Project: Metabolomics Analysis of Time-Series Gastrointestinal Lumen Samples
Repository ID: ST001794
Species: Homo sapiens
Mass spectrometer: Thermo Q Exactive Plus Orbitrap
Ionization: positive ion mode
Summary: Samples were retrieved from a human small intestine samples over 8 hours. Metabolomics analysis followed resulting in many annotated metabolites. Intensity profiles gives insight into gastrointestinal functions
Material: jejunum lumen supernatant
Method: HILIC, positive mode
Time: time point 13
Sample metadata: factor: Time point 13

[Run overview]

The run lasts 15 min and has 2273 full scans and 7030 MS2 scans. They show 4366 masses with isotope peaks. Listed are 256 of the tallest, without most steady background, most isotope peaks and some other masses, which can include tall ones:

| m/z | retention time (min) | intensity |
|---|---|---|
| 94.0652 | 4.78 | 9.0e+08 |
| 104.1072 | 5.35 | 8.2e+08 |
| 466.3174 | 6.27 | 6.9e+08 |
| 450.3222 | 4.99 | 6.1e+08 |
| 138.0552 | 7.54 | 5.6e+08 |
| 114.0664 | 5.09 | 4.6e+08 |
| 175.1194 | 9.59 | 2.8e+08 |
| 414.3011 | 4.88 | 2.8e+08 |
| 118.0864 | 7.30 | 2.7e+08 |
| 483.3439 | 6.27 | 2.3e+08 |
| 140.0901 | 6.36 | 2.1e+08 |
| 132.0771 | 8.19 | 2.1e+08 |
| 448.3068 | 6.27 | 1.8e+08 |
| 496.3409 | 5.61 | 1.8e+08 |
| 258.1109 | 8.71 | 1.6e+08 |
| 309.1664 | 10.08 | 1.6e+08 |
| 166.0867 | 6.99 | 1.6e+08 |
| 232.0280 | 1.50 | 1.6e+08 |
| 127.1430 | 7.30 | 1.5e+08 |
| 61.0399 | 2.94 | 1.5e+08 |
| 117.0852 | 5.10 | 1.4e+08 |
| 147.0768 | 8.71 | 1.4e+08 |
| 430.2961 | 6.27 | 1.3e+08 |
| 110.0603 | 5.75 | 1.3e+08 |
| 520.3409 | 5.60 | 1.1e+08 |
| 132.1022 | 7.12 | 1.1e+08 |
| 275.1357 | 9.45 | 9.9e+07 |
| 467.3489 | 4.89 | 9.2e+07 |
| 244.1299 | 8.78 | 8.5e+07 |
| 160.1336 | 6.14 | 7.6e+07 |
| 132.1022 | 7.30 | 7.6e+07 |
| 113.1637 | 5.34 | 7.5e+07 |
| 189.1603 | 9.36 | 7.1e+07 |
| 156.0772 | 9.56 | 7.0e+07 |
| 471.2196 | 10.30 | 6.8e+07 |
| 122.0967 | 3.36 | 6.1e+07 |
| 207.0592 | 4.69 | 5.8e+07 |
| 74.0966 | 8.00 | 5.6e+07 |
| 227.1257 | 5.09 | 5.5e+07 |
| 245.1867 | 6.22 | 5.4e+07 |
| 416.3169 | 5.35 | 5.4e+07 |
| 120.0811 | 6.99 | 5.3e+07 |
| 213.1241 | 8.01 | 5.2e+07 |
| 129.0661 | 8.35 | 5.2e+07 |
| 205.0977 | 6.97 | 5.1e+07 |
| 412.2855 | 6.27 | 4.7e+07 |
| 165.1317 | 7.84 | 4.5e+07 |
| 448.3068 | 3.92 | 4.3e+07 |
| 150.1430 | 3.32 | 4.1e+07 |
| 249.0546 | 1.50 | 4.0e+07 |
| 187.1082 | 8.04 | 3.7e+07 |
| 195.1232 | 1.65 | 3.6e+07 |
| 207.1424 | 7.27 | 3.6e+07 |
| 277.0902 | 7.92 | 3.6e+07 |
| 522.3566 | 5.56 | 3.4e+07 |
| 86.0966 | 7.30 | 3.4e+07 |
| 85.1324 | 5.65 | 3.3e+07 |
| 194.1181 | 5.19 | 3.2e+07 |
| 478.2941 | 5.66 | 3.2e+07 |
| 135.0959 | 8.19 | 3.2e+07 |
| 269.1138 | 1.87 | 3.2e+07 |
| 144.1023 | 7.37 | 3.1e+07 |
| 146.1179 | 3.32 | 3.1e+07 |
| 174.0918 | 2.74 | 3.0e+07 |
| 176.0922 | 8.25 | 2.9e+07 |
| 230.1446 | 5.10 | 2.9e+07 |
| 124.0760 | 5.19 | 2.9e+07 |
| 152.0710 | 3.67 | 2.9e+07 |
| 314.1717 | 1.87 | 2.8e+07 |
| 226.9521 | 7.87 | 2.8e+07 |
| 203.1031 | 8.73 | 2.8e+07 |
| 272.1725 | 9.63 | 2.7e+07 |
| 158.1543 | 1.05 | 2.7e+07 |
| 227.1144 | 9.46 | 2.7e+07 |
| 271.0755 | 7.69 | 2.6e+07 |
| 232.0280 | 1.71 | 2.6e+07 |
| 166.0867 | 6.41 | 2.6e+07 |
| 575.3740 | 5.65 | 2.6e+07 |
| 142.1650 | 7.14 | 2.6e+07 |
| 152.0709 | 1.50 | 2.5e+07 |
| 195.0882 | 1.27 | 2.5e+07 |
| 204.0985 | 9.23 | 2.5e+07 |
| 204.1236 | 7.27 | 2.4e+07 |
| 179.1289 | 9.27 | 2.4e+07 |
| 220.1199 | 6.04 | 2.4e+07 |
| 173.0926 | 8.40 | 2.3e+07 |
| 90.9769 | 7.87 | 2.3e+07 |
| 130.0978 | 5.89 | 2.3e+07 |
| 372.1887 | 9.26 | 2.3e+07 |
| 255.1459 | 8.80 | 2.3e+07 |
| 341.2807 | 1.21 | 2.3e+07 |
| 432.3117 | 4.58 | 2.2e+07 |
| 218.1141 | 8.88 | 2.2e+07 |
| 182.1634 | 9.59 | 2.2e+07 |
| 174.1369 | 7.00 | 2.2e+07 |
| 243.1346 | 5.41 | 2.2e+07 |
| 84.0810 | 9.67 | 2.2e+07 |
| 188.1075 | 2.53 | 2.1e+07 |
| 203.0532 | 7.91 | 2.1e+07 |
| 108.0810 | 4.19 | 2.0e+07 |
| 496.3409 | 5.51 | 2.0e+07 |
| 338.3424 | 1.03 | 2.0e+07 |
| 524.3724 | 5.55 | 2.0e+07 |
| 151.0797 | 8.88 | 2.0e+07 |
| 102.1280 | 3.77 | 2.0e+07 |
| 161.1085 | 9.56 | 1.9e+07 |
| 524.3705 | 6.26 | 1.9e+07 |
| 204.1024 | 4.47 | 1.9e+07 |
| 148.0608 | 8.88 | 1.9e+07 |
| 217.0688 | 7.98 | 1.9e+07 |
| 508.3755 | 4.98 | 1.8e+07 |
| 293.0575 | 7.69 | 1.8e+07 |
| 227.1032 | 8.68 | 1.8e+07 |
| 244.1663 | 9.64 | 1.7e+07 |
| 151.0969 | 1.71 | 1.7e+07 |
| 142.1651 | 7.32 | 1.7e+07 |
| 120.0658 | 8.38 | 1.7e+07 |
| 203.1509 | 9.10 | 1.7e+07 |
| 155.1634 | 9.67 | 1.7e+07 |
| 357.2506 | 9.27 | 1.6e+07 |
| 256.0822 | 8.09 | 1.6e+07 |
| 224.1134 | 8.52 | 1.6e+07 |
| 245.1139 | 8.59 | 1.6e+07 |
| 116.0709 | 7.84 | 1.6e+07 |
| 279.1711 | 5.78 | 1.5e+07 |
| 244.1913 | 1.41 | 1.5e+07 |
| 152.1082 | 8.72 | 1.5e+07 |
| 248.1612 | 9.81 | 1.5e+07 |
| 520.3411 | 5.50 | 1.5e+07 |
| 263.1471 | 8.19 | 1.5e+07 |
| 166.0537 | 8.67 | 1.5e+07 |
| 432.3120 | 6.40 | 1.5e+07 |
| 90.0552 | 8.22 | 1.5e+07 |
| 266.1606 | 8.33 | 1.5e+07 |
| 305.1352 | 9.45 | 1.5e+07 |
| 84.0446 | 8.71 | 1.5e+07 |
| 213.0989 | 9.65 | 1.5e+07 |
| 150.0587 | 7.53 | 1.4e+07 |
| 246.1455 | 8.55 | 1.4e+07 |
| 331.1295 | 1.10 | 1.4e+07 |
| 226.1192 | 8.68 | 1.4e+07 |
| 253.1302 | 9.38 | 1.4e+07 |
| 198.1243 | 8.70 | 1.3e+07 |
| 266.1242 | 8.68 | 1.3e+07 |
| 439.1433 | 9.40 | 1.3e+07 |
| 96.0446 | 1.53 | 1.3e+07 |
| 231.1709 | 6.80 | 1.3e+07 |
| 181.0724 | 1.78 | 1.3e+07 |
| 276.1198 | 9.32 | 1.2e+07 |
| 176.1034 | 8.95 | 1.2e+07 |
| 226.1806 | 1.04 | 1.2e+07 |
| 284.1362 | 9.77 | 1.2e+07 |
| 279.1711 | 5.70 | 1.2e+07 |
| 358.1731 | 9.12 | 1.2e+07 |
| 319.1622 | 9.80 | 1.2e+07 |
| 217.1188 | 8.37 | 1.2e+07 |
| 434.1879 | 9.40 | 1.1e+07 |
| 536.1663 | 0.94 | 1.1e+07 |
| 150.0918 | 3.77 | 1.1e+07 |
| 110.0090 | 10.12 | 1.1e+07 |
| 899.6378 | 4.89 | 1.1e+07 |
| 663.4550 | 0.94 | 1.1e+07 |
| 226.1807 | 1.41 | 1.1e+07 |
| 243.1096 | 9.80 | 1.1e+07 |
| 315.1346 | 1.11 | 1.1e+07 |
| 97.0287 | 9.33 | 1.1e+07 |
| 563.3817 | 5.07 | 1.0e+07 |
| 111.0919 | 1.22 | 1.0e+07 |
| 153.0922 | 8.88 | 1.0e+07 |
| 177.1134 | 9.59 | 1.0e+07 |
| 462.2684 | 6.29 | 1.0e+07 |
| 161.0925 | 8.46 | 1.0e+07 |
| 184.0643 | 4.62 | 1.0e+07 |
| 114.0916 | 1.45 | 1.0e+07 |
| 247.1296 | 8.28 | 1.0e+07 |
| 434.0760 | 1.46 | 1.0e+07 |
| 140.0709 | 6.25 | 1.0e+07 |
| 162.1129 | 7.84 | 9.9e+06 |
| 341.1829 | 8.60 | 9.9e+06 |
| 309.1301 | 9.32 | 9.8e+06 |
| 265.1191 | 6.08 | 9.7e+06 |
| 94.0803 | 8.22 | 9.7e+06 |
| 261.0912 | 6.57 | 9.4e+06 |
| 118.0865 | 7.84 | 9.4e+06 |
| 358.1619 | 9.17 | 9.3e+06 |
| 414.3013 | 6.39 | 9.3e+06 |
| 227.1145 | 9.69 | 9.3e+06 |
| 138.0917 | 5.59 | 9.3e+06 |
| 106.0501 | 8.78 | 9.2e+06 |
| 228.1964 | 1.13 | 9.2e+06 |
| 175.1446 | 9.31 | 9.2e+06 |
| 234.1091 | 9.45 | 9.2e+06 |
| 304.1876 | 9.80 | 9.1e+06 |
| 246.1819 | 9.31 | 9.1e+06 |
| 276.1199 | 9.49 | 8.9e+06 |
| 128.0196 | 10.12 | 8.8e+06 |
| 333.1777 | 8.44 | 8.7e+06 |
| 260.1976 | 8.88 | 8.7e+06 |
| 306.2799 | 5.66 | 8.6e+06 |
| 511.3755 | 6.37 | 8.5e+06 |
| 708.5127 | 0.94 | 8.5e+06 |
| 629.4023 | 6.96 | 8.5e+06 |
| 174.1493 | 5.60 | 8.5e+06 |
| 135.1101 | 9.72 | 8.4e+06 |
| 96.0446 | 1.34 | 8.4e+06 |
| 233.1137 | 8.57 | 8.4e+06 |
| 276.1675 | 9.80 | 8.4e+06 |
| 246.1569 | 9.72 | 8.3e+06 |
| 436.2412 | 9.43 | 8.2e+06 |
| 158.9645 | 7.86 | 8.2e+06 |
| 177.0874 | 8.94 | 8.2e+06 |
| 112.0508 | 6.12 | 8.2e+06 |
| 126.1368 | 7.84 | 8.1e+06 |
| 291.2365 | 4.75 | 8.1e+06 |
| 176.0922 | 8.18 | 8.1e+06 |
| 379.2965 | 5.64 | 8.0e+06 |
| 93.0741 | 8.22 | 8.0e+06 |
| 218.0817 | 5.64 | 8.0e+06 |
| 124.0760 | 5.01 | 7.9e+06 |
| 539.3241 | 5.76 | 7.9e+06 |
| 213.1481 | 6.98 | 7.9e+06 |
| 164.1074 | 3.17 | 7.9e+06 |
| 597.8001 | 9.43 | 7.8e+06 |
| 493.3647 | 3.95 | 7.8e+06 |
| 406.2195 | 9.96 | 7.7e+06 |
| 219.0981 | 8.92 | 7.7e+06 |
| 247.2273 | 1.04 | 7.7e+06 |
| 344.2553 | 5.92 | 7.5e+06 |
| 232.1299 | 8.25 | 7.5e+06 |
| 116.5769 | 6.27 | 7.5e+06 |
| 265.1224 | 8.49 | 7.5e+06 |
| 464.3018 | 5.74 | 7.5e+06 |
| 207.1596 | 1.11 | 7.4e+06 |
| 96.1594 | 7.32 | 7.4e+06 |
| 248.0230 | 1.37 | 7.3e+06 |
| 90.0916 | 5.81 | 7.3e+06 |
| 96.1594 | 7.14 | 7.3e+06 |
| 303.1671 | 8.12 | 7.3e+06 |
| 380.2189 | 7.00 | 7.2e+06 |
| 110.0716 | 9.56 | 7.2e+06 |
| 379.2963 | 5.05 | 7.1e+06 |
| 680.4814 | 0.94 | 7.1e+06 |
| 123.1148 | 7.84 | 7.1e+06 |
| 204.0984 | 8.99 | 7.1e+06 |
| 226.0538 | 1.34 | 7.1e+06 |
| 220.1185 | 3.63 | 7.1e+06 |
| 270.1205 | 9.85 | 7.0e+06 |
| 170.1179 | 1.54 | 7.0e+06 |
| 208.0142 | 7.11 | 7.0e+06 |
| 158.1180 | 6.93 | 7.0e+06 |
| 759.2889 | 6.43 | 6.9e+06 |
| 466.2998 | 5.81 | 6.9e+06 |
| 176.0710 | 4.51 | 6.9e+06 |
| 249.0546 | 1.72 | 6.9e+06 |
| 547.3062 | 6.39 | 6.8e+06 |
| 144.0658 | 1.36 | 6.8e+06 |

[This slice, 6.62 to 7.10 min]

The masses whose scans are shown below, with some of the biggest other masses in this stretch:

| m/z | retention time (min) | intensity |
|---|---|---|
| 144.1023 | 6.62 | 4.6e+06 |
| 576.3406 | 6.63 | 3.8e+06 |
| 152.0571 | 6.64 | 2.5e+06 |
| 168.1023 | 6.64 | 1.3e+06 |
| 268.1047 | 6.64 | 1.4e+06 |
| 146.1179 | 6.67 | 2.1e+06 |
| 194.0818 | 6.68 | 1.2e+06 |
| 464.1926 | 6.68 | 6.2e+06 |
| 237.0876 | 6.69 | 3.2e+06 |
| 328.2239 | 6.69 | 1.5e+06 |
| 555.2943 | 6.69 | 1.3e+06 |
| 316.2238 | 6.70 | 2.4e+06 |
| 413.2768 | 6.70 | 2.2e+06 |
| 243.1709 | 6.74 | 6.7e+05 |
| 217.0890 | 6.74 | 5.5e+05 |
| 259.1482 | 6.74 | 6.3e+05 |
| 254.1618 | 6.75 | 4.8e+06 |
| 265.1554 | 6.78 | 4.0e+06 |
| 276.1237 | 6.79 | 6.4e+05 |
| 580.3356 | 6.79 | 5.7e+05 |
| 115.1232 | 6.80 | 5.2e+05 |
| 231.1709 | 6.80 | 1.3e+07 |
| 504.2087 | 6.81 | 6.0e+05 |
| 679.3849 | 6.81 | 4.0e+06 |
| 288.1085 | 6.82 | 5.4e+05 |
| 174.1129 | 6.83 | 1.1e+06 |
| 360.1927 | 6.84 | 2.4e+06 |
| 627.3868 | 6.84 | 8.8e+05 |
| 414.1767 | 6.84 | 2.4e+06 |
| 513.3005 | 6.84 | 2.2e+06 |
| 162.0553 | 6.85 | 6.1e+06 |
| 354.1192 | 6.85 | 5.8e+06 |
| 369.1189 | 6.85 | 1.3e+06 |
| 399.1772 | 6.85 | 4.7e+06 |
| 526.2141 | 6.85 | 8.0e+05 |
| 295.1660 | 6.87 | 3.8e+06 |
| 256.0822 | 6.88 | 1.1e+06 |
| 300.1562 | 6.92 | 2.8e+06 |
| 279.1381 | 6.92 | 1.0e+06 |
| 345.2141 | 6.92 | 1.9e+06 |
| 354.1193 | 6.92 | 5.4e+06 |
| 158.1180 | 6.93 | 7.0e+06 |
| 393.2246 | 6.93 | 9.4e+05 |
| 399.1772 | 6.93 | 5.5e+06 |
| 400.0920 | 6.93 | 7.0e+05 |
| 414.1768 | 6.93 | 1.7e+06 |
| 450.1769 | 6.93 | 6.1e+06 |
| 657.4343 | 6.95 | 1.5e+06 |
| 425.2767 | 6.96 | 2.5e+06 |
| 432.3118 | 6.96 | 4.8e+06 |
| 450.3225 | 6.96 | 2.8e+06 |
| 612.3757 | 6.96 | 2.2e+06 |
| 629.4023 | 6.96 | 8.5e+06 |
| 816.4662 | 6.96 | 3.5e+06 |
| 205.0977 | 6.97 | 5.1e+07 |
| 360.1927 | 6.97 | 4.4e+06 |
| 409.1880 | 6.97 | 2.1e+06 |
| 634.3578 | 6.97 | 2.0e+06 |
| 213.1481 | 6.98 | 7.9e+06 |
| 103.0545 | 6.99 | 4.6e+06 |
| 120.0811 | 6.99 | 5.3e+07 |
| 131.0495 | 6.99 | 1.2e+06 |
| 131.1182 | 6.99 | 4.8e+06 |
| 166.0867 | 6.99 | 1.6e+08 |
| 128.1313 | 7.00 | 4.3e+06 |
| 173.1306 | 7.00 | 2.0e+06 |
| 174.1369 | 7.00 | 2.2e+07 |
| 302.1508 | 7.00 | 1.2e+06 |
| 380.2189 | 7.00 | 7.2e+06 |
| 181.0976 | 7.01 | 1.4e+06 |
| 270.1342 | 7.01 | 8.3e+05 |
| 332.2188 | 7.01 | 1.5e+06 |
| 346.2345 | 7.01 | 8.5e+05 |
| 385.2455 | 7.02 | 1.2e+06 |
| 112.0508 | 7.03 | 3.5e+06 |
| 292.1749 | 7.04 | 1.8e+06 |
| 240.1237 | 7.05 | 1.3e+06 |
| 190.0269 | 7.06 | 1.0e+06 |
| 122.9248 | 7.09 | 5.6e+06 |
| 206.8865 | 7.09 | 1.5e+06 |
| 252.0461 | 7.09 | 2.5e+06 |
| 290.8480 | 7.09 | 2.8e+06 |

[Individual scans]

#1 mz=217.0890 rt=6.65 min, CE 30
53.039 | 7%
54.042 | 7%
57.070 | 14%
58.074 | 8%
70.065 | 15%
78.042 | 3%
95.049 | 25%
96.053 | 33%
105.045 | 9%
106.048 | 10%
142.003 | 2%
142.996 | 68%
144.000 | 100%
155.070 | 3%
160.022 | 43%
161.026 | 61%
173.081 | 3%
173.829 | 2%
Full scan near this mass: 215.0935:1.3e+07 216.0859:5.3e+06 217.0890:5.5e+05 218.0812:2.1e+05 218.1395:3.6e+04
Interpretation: Probably not a sample metabolite as such: magnesium adduct ion, MgC4H16N3O4Na+.

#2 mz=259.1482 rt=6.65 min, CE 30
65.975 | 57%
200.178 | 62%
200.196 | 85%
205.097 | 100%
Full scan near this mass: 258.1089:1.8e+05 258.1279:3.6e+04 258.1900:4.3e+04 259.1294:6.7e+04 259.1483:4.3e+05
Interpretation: Ion formula C12H23N2O2S+; adduct and structure open. This scan alone may not settle the call.

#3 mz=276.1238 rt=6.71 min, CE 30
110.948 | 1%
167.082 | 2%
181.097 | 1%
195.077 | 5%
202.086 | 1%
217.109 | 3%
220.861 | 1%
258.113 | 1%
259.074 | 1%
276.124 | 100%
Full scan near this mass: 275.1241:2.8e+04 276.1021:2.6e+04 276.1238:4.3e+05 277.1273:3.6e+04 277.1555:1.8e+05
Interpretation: Precursor loses H2O to 258.113. Low-mass fragments fit 167.082 C8H11N2O2+. No confident formula. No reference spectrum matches.

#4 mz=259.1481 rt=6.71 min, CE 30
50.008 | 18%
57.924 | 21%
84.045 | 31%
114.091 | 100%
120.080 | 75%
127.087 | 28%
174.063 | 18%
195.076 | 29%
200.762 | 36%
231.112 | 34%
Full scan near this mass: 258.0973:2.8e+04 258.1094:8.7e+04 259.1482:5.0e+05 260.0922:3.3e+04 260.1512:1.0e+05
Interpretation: Ion formula C12H23N2O2S+; adduct and structure open. This scan alone may not settle the call.
Assigned peaks: 84.045: C4H6NO+; 114.091: C6H12NO+; 120.080: C8H10N+; 127.087: C6H11N2O+

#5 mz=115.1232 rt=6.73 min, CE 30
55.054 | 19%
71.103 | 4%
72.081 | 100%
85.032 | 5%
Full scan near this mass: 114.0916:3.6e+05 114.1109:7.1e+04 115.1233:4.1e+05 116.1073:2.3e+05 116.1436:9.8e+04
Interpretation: C6H15N2+; most likely C6H14N2 as [M+H]+. No structure assigned.
Chance of each structure for C6H14N2 [M+H]+: 2,4,5-trimethylimidazolidine, CC1NC(C)C(C)N1: 0.04; 2-methyl-1,3-diazepane, CC1NCCCCN1: 0.04; N'-ethenylbutane-1,4-diamine, C=CNCCCCN: 0.04; 2-(aziridin-1-yl)-2-methylpropan-1-amine, CC(C)(CN)N1CC1: 0.03; something else: 0.85
Assigned peaks: 55.054: C4H7+ (loss of C2H8N2); 72.081: C4H10N+ (loss of C2H5N)

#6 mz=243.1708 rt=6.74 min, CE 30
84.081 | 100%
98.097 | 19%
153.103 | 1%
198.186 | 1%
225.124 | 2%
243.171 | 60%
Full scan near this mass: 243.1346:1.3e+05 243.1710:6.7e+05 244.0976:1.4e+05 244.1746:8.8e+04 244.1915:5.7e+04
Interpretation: C12H23N2O3+; most likely C12H22N2O3 as [M+H]+. No structure assigned. Likely class: Carboxylic acids and derivatives.
Assigned peaks: 84.081: C5H10N+; 98.097: C6H12N+; 243.171: precursor

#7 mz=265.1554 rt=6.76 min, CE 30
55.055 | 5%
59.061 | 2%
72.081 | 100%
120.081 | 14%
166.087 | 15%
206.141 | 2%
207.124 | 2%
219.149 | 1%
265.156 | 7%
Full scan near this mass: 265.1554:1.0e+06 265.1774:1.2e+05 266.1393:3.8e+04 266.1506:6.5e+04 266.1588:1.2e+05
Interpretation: [M+H]+, C14H20N2O3, CC(C)C(N)C(=O)NC(Cc1ccccc1)C(=O)O, Valylphenylalanine [level 2]. (Carboxylic acids and derivatives).
Assigned peaks: 55.055: C4H7+; 72.081: C4H10N+ valine immonium; 120.081: C8H10N+ phenylalanine immonium; 166.087: C9H12NO2+ (*NC(Cc1ccccc1)C(=O)O); 219.149: C13H19N2O+ (loss of CH2O2); 265.156: precursor

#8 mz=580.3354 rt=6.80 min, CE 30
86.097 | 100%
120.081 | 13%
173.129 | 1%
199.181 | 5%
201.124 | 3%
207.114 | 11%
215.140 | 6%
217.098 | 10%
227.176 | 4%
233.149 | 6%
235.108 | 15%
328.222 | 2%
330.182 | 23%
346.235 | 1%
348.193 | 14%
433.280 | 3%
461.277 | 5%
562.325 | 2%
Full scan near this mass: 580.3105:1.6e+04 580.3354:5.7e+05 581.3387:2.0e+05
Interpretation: C28H46N5O8+; most likely C28H45N5O8 as [M+H]+. No structure assigned.
Assigned peaks: 86.097: C5H12N+; 120.081: C8H10N+; 199.181: C11H23N2O+; 207.114: C11H15N2O2+; 215.140: C10H19N2O3+; 217.098: C12H13N2O2+; 233.149: C10H21N2O4+; 235.108: C12H15N2O3+; 330.182: C18H24N3O3+; 348.193: C18H26N3O4+; 461.277: C24H37N4O5+

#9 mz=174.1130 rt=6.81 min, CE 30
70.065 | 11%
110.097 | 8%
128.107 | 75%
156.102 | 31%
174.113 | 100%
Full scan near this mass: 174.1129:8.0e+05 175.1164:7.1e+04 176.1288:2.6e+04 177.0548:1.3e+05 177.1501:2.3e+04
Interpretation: C8H16NO3+; most likely C8H15NO3 as [M+H]+. No structure assigned. Likely class: Carboxylic acids and derivatives.
Assigned peaks: 70.065: C4H8N+; 110.097: C7H12N+ (loss of CH2O2 + H2O); 128.107: C7H14NO+ (loss of CH2O2); 156.102: C8H14NO2+ (loss of H2O); 174.113: precursor

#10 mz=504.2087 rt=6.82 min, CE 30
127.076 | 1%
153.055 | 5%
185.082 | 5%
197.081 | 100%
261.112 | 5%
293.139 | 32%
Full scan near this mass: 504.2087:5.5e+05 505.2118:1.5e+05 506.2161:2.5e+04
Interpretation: C22H34NO12+; most likely C22H30O12 as [M+NH4]+. No structure assigned.
Assigned peaks: 153.055: C8H9O3+; 185.082: C9H13O4+; 197.081: C10H13O4+; 261.112: C15H17O4+; 293.139: C16H21O5+

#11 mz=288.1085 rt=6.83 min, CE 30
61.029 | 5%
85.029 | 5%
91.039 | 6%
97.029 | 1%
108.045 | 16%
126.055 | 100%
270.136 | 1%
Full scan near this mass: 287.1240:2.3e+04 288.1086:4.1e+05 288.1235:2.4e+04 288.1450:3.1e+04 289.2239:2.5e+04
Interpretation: Ion formula C12H18NO7+; adduct and structure open.
Assigned peaks: 61.029: C2H5O2+; 85.029: C4H5O2+; 91.039: C3H7O3+; 108.045: C6H6NO+; 126.055: C6H8NO2+

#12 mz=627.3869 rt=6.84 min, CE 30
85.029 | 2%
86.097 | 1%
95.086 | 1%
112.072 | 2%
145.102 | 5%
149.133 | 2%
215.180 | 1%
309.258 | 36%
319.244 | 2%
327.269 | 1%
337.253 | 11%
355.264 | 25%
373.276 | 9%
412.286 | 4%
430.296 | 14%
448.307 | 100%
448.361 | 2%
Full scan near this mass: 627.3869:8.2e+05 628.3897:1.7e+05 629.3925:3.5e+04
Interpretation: C32H55N2O10+; most likely C32H51NO10 as [M+NH4]+. No structure assigned. Likely class: Steroids and steroid derivatives.
Chance of each structure for C32H51NO10 [M+NH4]+: CC(CCC(=O)NCC(=O)O)C1CCC2C3CCC4CC(OC5OC(CO)C(O)C(O)C5O)CCC4(C)C3CC(=O)C12C (in silico): 0.14; CC(CCC(=O)NCC(=O)OC1OC(CO)C(O)C(O)C1O)C1CCC2C3CCC4CC(O)CCC4(C)C3CC(=O)C12C (in silico): 0.06; something else: 0.80
Assigned peaks: 145.102: C11H13+; 309.258: C23H33+; 337.253: C24H33O+; 355.264: C24H35O2+; 373.276: C24H37O3+; 430.296: C26H40NO4+; 448.307: C26H42NO5+

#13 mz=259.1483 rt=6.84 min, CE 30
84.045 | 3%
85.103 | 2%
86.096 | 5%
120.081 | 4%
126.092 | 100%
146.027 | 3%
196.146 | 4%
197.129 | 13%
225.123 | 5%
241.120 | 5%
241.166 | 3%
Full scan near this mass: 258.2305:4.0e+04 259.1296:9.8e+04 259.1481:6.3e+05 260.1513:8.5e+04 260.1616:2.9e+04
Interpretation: Ion formula C12H23N2O2S+; adduct and structure open.
Assigned peaks: 86.096: C5H12N+; 126.092: C7H12NO+; 197.129: C10H17N2O2+ (loss of C2H6S)

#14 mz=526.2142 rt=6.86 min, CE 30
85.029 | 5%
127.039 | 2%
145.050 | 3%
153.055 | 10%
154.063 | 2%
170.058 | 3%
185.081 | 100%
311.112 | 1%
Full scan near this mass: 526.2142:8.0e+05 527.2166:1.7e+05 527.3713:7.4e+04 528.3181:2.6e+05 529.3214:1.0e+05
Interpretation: C21H36NO14+; most likely C21H32O14 as [M+NH4]+. No structure assigned.
Assigned peaks: 85.029: C4H5O2+; 153.055: C8H9O3+; 185.081: C9H13O4+

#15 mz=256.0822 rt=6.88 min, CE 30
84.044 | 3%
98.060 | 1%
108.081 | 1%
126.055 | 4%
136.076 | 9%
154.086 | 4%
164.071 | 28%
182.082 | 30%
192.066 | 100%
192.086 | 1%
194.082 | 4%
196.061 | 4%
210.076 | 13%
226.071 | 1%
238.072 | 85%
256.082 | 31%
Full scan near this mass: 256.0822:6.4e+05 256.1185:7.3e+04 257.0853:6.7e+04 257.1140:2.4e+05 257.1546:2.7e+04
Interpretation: Ion formula C11H14NO6+; adduct and structure open. Likely class: Carboxylic acids and derivatives.
Assigned peaks: 136.076: C8H10NO+; 154.086: C8H12NO2+; 164.071: C9H10NO2+ (loss of C2H4O4); 182.082: C9H12NO3+ (loss of C2H2O3); 192.066: C10H10NO3+ (loss of CH2O2 + H2O); 194.082: C10H12NO3+ (loss of CH2O3); 210.076: C10H12NO4+ (loss of CH2O2); 238.072: C11H12NO5+ (loss of H2O); 256.082: precursor

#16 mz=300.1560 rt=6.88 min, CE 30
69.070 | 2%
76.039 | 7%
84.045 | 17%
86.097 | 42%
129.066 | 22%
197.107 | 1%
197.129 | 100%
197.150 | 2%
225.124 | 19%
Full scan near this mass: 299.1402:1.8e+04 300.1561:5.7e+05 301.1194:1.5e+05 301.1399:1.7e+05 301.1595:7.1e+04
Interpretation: Ion formula C13H22N3O5+; adduct and structure open.
Assigned peaks: 76.039: C2H6NO2+; 84.045: C4H6NO+; 86.097: C5H12N+; 129.066: C5H9N2O2+; 197.129: C10H17N2O2+; 225.124: C11H17N2O3+ (loss of C2H5NO2)

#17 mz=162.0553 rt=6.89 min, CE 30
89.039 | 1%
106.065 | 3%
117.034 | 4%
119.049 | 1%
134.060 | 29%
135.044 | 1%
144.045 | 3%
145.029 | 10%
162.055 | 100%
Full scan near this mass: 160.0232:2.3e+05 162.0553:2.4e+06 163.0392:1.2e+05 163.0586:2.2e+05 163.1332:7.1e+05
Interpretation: Ion formula C9H8NO2+; adduct and structure open. May be an in-source fragment.
Assigned peaks: 106.065: C7H8N+ (loss of C2O2); 117.034: C8H5O+ (loss of CH3NO); 134.060: C8H8NO+ (loss of CO); 144.045: C9H6NO+ (loss of H2O); 145.029: C9H5O2+ (loss of NH3); 162.055: precursor

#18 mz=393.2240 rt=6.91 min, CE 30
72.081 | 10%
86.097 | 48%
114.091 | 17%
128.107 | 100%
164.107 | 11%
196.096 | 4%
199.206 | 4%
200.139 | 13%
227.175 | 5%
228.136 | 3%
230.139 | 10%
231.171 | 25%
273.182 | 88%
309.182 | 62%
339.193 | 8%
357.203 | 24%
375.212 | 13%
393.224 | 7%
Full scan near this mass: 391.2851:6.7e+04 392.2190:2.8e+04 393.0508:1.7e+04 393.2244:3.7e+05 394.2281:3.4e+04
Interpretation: C17H33N2O8+; most likely C17H32N2O8 as [M+H]+. No structure assigned. Likely class: Carboxylic acids and derivatives.
Assigned peaks: 72.081: C4H10N+; 86.097: C5H12N+; 114.091: C6H12NO+; 128.107: C7H14NO+; 164.107: C10H14NO+; 196.096: C10H14NO3+; 227.175: C12H23N2O2+; 230.139: C11H20NO4+; 231.171: C11H23N2O3+; 273.182: C13H25N2O4+; 309.182: C16H25N2O4+; 339.193: C17H27N2O5+ (loss of 3 H2O); 357.203: C17H29N2O6+ (loss of 2 H2O); 393.224: precursor

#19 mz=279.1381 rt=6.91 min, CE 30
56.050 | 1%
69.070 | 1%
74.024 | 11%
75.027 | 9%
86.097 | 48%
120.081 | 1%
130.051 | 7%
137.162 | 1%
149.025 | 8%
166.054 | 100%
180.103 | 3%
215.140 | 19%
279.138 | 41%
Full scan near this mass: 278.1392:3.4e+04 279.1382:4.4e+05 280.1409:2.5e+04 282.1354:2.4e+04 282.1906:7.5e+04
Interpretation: C11H23N2O4S+; most likely C11H22N2O4S as [M+H]+. No structure assigned. Likely class: Carboxylic acids and derivatives.
Chance of each structure for C11H22N2O4S [M+H]+: Ile-Met(O), CCC(C)C(N)C(=O)NC(CC[S+](C)[O-])C(=O)O: 0.22; CC(C)CC(N)C(=O)NC(CCS(C)=O)C(=O)O: 0.18; something else: 0.60
Assigned peaks: 74.024: C2H4NO2+; 75.027: C3H7S+; 86.097: C5H12N+; 130.051: C5H8NO3+; 166.054: C5H12NO3S+; 215.140: C10H19N2O3+ (loss of CH4OS); 279.138: precursor

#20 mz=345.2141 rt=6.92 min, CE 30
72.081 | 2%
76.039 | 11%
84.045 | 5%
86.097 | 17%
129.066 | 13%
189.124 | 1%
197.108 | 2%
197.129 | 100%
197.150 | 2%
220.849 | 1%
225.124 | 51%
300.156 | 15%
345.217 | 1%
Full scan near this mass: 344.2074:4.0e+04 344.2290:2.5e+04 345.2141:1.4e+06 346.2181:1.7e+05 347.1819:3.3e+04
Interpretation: C15H29N4O5+; most likely C15H25N3O5 as [M+NH4]+. No structure assigned.
Chance of each structure for C15H25N3O5 [M+NH4]+: CCOC(=O)CNC(=O)C(CC(C)C)NC(=O)C1CCC(=O)N1: 0.06; CCOC(=O)CNC(=O)C(NC(=O)C1CCC(=O)N1)C(C)CC (in silico): 0.05; something else: 0.89
Assigned peaks: 76.039: C2H6NO2+; 84.045: C4H6NO+; 86.097: C5H12N+; 129.066: C5H9N2O2+; 197.129: C10H17N2O2+; 225.124: C11H17N2O3+; 300.156: C13H22N3O5+ (loss of C2H7N); 345.217: precursor

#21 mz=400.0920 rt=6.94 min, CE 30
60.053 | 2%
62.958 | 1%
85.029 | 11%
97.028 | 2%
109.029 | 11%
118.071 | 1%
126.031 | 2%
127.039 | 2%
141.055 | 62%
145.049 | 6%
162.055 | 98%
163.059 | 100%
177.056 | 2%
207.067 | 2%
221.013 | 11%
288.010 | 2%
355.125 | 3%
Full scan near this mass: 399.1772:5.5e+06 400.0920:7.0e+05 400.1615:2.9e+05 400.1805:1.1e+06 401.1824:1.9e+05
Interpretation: Ion formula C13H22NO11S+; adduct and structure open.
Assigned peaks: 85.029: C4H5O2+; 109.029: C6H5O2+; 141.055: C7H9O3+; 145.049: C6H9O4+; 162.055: C9H8NO2+; 163.059: C10H11S+

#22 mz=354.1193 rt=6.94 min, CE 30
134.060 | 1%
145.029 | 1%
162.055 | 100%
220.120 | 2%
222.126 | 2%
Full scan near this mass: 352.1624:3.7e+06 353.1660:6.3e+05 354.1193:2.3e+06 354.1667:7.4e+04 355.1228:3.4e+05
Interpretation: Ion formula C16H20NO8+; adduct and structure open. Likely class: Organooxygen compounds.
Assigned peaks: 162.055: C9H8NO2+

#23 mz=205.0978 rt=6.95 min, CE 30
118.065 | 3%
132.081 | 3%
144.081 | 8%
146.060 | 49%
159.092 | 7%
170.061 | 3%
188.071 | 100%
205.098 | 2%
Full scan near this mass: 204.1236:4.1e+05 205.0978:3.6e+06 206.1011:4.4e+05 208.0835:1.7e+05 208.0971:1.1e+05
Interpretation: Neutral formula C11H12N2O2 ([M+H]+); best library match Tryptophan, SMILES NC(Cc1c[nH]c2ccccc12)C(=O)O. The spectrum does not separate it from O=C(O)CNCc1c[nH]c2ccccc12. (Organoheterocyclic compounds > Indoles and derivatives).
Assigned peaks: 118.065: C8H8N+ (loss of C3H5NO2); 132.081: C9H10N+ (loss of C2H3NO2); 144.081: C10H10N+ (loss of CH3NO2); 146.060: C9H8NO+ (loss of C2H5NO); 159.092: C10H11N2+ (loss of CH2O2); 170.061: C11H8NO+ (loss of H2O + NH3); 188.071: C11H10NO2+ (loss of NH3); 205.098: precursor

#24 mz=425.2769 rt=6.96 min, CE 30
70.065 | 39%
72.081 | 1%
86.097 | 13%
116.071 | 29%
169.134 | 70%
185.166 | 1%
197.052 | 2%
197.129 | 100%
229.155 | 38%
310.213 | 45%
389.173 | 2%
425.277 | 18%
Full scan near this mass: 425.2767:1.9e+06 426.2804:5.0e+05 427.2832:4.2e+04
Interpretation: C21H37N4O5+; most likely C21H36N4O5 as [M+H]+. No structure assigned. Likely class: Polypeptides.
Assigned peaks: 70.065: C4H8N+; 86.097: C5H12N+; 116.071: C5H10NO2+; 169.134: C9H17N2O+; 197.129: C10H17N2O2+; 229.155: C11H21N2O3+; 310.213: C16H28N3O3+; 425.277: precursor

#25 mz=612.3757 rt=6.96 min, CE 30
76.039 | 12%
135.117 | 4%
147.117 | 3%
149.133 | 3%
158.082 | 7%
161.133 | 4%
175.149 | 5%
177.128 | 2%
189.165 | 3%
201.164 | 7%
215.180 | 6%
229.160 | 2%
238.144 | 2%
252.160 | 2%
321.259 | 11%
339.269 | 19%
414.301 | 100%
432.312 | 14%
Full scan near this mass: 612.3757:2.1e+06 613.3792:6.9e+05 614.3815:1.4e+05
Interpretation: C32H54NO10+; most likely C32H53NO10 as [M+H]+. No structure assigned. Likely class: Steroids and steroid derivatives.
Chance of each structure for C32H53NO10 [M+H]+: CC(CCC(=O)NCC(=O)O)C1CCC2C3C(O)CC4CC(OC5OC(CO)C(O)C(O)C5O)CCC4(C)C3CCC12C (in silico): 0.11; CC(CCC(=O)NCC(=O)O)C1CCC2C3CCC4CC(OC5OC(CO)C(O)C(O)C5O)CCC4(C)C3CC(O)C12C: 0.06; something else: 0.83
Assigned peaks: 76.039: C2H6NO2+; 158.082: C7H12NO3+; 161.133: C12H17+; 175.149: C13H19+; 201.164: C15H21+; 215.180: C16H23+; 321.259: C24H33+; 339.269: C24H35O+; 414.301: C26H40NO3+; 432.312: C26H42NO4+

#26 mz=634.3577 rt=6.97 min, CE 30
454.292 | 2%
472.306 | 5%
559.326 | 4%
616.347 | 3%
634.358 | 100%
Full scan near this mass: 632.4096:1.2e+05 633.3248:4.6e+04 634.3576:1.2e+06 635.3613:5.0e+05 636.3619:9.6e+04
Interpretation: Comes out with scan 25, and the two masses fit one molecule, C32H53NO10, as [M+H]+ there and [M+Na]+ here. That would make the ion C32H53NNaO10+.
Chance of each structure for C32H53NO10 [M+Na]+: CC(CCC(=O)NCC(=O)O)C1CCC2C3CCC4CC(OC5OC(CO)C(O)C(O)C5O)CCC4(C)C3CC(O)C12C: 0.17; CC(CCC(=O)NCC(=O)O)C1CCC2C3C(O)CC4CC(OC5OC(CO)C(O)C(O)C5O)CCC4(C)C3CCC12C (in silico): 0.05; something else: 0.78
Assigned peaks: 472.306: C26H43NNaO5+; 559.326: C30H48NaO8+ (loss of C2H5NO2); 616.347: C32H51NNaO9+ (loss of H2O); 634.358: precursor

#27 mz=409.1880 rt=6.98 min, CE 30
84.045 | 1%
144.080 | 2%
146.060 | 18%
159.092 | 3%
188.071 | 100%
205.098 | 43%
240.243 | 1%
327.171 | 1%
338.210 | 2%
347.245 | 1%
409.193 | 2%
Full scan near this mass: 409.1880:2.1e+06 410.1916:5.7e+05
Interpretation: Comes out with scan 23, and together they fit one molecule, C11H12N2O2, as [M+H]+ there and [2M+H]+ here. That would make the ion C22H25N4O4+.
Assigned peaks: 146.060: C9H8NO+; 188.071: C11H10NO2+; 205.098: C11H13N2O2+; 409.193: precursor

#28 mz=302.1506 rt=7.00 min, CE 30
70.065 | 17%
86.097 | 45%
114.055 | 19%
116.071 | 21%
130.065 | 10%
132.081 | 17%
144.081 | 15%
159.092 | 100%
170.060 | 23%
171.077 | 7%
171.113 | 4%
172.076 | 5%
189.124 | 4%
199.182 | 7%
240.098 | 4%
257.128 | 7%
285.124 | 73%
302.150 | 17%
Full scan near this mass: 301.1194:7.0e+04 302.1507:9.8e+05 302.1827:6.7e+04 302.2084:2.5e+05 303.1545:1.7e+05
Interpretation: Level 3: C16H19N3O3 | [M+H]+ | trp-pro or isomer | NC(Cc1c[nH]c2ccccc12)C(=O)N1CCCC1C(=O)O. Belongs to Organic acids and derivatives / Carboxylic acids and derivatives.
Assigned peaks: 132.081: C9H10N+; 144.081: C10H10N+; 159.092: C10H11N2+; 170.060: C11H8NO+; 285.124: C16H17N2O3+ (loss of NH3); 302.150: precursor

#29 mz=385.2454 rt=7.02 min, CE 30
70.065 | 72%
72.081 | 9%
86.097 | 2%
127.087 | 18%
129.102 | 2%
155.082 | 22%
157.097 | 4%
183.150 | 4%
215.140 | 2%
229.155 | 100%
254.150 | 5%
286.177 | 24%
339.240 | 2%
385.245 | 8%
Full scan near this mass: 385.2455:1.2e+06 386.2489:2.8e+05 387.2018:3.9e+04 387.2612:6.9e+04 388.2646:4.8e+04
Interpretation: C18H33N4O5+; most likely C18H32N4O5 as [M+H]+. No structure assigned. Likely class: Polypeptides.
Chance of each structure for C18H32N4O5 [M+H]+: CC(C)CC(NC(=O)C1CCCN1C(=O)CNC(=O)C(N)C(C)C)C(=O)O (in silico): 0.04; CCC(C)C(NC(=O)C1CCCN1C(=O)CNC(=O)C(N)C(C)C)C(=O)O (in silico): 0.04; CCC(C)C(NC(=O)C1CCCN1C(=O)C(NC(=O)CN)C(C)C)C(=O)O (in silico): 0.03; something else: 0.89
Assigned peaks: 70.065: C4H8N+; 72.081: C4H10N+; 127.087: C6H11N2O+; 155.082: C7H11N2O2+; 229.155: C11H21N2O3+; 254.150: C12H20N3O3+; 286.177: C13H24N3O4+ (loss of C5H9NO); 385.245: precursor

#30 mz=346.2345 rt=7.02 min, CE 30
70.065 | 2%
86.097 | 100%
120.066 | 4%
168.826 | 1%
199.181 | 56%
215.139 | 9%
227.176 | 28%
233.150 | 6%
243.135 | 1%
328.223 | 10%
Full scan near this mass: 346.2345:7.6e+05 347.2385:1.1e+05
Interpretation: C16H32N3O5+; most likely C16H31N3O5 as [M+H]+. No structure assigned. Likely class: Polypeptides.
Assigned peaks: 86.097: C5H12N+; 120.066: C4H10NO3+; 199.181: C11H23N2O+; 215.139: C10H19N2O3+; 227.176: C12H23N2O2+; 233.150: C10H21N2O4+; 328.223: C16H30N3O4+ (loss of H2O)

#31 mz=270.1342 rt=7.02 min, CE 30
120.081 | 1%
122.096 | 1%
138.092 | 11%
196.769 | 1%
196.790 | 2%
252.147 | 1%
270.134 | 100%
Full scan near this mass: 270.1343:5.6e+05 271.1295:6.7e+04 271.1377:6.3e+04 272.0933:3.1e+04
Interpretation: Precursor loses C5H8O4 to 138.092. Candidate ion formulas, none certain: C13H20NO5+ 0.75. The first would be C13H19NO5 as [M+H]+. If C13H20NO5+: assigned product ions: 138.092 C8H12NO+, 122.096 C8H12N+, 120.081 C8H10N+. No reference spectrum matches.

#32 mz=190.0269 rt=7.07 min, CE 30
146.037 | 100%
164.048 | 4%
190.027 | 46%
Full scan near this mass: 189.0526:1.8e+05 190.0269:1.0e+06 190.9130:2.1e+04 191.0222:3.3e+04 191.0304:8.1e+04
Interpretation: Ion formula C8H9KNO2+; adduct and structure open. Another ion of the same compound would help confirm this.
Assigned peaks: 146.037: C7H9KN+ (loss of CO2); 190.027: precursor

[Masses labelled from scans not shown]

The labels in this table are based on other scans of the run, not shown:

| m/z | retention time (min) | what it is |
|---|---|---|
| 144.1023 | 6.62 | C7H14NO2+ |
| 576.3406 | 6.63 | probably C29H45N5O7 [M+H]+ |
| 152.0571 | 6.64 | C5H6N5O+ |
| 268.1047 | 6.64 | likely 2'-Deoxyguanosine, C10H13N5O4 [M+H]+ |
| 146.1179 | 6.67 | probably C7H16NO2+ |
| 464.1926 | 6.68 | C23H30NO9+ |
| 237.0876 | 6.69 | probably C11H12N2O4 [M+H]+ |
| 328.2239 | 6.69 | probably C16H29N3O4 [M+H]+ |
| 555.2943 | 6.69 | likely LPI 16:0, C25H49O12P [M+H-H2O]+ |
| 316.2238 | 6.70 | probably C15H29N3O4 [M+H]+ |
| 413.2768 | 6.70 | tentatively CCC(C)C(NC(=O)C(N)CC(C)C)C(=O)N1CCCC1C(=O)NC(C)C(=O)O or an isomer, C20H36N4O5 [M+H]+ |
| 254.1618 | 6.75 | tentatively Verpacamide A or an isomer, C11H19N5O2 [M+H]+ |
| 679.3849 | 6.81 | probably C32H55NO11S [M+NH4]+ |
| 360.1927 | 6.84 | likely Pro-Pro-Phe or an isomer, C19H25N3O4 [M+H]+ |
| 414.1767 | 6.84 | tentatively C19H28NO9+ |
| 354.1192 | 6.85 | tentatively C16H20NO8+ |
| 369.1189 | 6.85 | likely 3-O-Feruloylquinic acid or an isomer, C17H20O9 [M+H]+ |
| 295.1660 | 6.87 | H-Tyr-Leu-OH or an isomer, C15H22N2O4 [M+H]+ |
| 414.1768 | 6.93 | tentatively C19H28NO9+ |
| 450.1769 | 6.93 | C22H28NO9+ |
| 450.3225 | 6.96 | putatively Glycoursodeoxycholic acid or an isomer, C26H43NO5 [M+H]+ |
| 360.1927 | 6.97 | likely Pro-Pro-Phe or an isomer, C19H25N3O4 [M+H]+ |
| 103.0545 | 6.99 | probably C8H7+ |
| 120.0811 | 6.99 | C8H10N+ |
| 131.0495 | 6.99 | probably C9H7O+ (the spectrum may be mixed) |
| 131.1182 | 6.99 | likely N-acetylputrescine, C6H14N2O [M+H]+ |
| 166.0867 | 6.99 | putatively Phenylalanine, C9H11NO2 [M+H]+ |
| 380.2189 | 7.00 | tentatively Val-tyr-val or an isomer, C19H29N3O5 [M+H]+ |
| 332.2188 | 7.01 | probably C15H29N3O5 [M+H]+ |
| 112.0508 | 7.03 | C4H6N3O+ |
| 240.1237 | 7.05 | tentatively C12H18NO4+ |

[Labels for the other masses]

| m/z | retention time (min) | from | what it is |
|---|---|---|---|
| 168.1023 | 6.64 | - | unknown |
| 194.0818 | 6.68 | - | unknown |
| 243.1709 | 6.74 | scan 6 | probably C12H22N2O3 [M+H]+ |
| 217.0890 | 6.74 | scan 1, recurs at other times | probably a magnesium adduct ion (perhaps background, or a peak's tail) |
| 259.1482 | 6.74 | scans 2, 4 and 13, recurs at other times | probably C12H23N2O2S+ (perhaps background, or a peak's tail) |
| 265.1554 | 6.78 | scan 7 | putatively Valylphenylalanine, C14H20N2O3 [M+H]+ |
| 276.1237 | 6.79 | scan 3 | unknown |
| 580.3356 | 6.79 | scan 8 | probably C28H45N5O8 [M+H]+ |
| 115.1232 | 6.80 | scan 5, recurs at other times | probably C6H14N2 [M+H]+ (perhaps background, or a peak's tail) |
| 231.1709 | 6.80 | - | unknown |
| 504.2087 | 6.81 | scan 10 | probably C22H30O12 [M+NH4]+ |
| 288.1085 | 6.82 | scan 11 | C12H18NO7+ |
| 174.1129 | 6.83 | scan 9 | probably C8H15NO3 [M+H]+ |
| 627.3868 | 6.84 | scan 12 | probably C32H51NO10 [M+NH4]+ |
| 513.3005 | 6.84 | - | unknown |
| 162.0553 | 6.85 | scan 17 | C9H8NO2+ |
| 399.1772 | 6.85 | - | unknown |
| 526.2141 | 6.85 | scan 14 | probably C21H32O14 [M+NH4]+ |
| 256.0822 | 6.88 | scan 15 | C11H14NO6+ |
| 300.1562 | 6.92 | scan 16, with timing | C13H22N3O5+, probably an in-source fragment of the molecule that gives 345.2141 (C15H25N3O5) |
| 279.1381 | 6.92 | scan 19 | probably C11H22N2O4S [M+H]+ |
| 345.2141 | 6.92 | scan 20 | probably C15H25N3O5 [M+NH4]+ |
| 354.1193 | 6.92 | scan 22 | C16H20NO8+ |
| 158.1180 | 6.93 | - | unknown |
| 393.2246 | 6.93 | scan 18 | probably C17H32N2O8 [M+H]+ |
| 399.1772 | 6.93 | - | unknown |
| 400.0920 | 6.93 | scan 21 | C13H22NO11S+ |
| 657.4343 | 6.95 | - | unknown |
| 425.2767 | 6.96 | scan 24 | probably C21H36N4O5 [M+H]+ |
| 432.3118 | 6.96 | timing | probably [M+H-H2O]+ of the molecule that gives 450.3225 (putatively Glycoursodeoxycholic acid or an isomer) |
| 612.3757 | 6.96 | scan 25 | probably C32H53NO10 [M+H]+ |
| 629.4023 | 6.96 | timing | probably [M+NH4]+ of the molecule that gives 612.3757 (C32H53NO10) |
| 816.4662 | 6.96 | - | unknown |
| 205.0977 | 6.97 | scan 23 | putatively Tryptophan or an isomer, C11H12N2O2 [M+H]+ |
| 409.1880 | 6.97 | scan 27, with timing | probably [2M+H]+ of the molecule that gives 205.0977 (putatively Tryptophan or an isomer) |
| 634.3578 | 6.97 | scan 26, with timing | probably [M+Na]+ of the molecule that gives 612.3757 (C32H53NO10) |
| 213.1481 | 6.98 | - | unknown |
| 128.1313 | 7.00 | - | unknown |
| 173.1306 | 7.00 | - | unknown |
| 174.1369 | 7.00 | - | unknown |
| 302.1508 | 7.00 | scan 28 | tentatively trp-pro or an isomer, C16H19N3O3 [M+H]+ |
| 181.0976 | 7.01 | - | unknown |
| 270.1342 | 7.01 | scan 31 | unknown |
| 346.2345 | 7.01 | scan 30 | probably C16H31N3O5 [M+H]+ |
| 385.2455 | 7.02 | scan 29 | probably C18H32N4O5 [M+H]+ |
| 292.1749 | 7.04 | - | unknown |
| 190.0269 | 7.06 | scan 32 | probably C8H9KNO2+ |
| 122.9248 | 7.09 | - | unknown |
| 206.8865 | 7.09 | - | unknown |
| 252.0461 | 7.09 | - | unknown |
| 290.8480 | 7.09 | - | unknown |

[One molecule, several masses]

- At 6.92 min, 2 masses probably come from one molecule, C15H25N3O5: 345.2141 [M+NH4]+ and 300.1562 fragment.
- At 6.96 min, 2 masses probably come from one molecule, putatively Glycoursodeoxycholic acid or an isomer (C26H43NO5): 450.3225 [M+H]+ and 432.3118 [M+H-H2O]+.
- At 6.96 min, 3 masses probably come from one molecule, C32H53NO10: 612.3757 [M+H]+, 634.3578 [M+Na]+ and 629.4023 [M+NH4]+.
- At 6.97 min, 2 masses probably come from one molecule, putatively Tryptophan or an isomer (C11H12N2O2): 205.0977 [M+H]+ and 409.1880 [2M+H]+.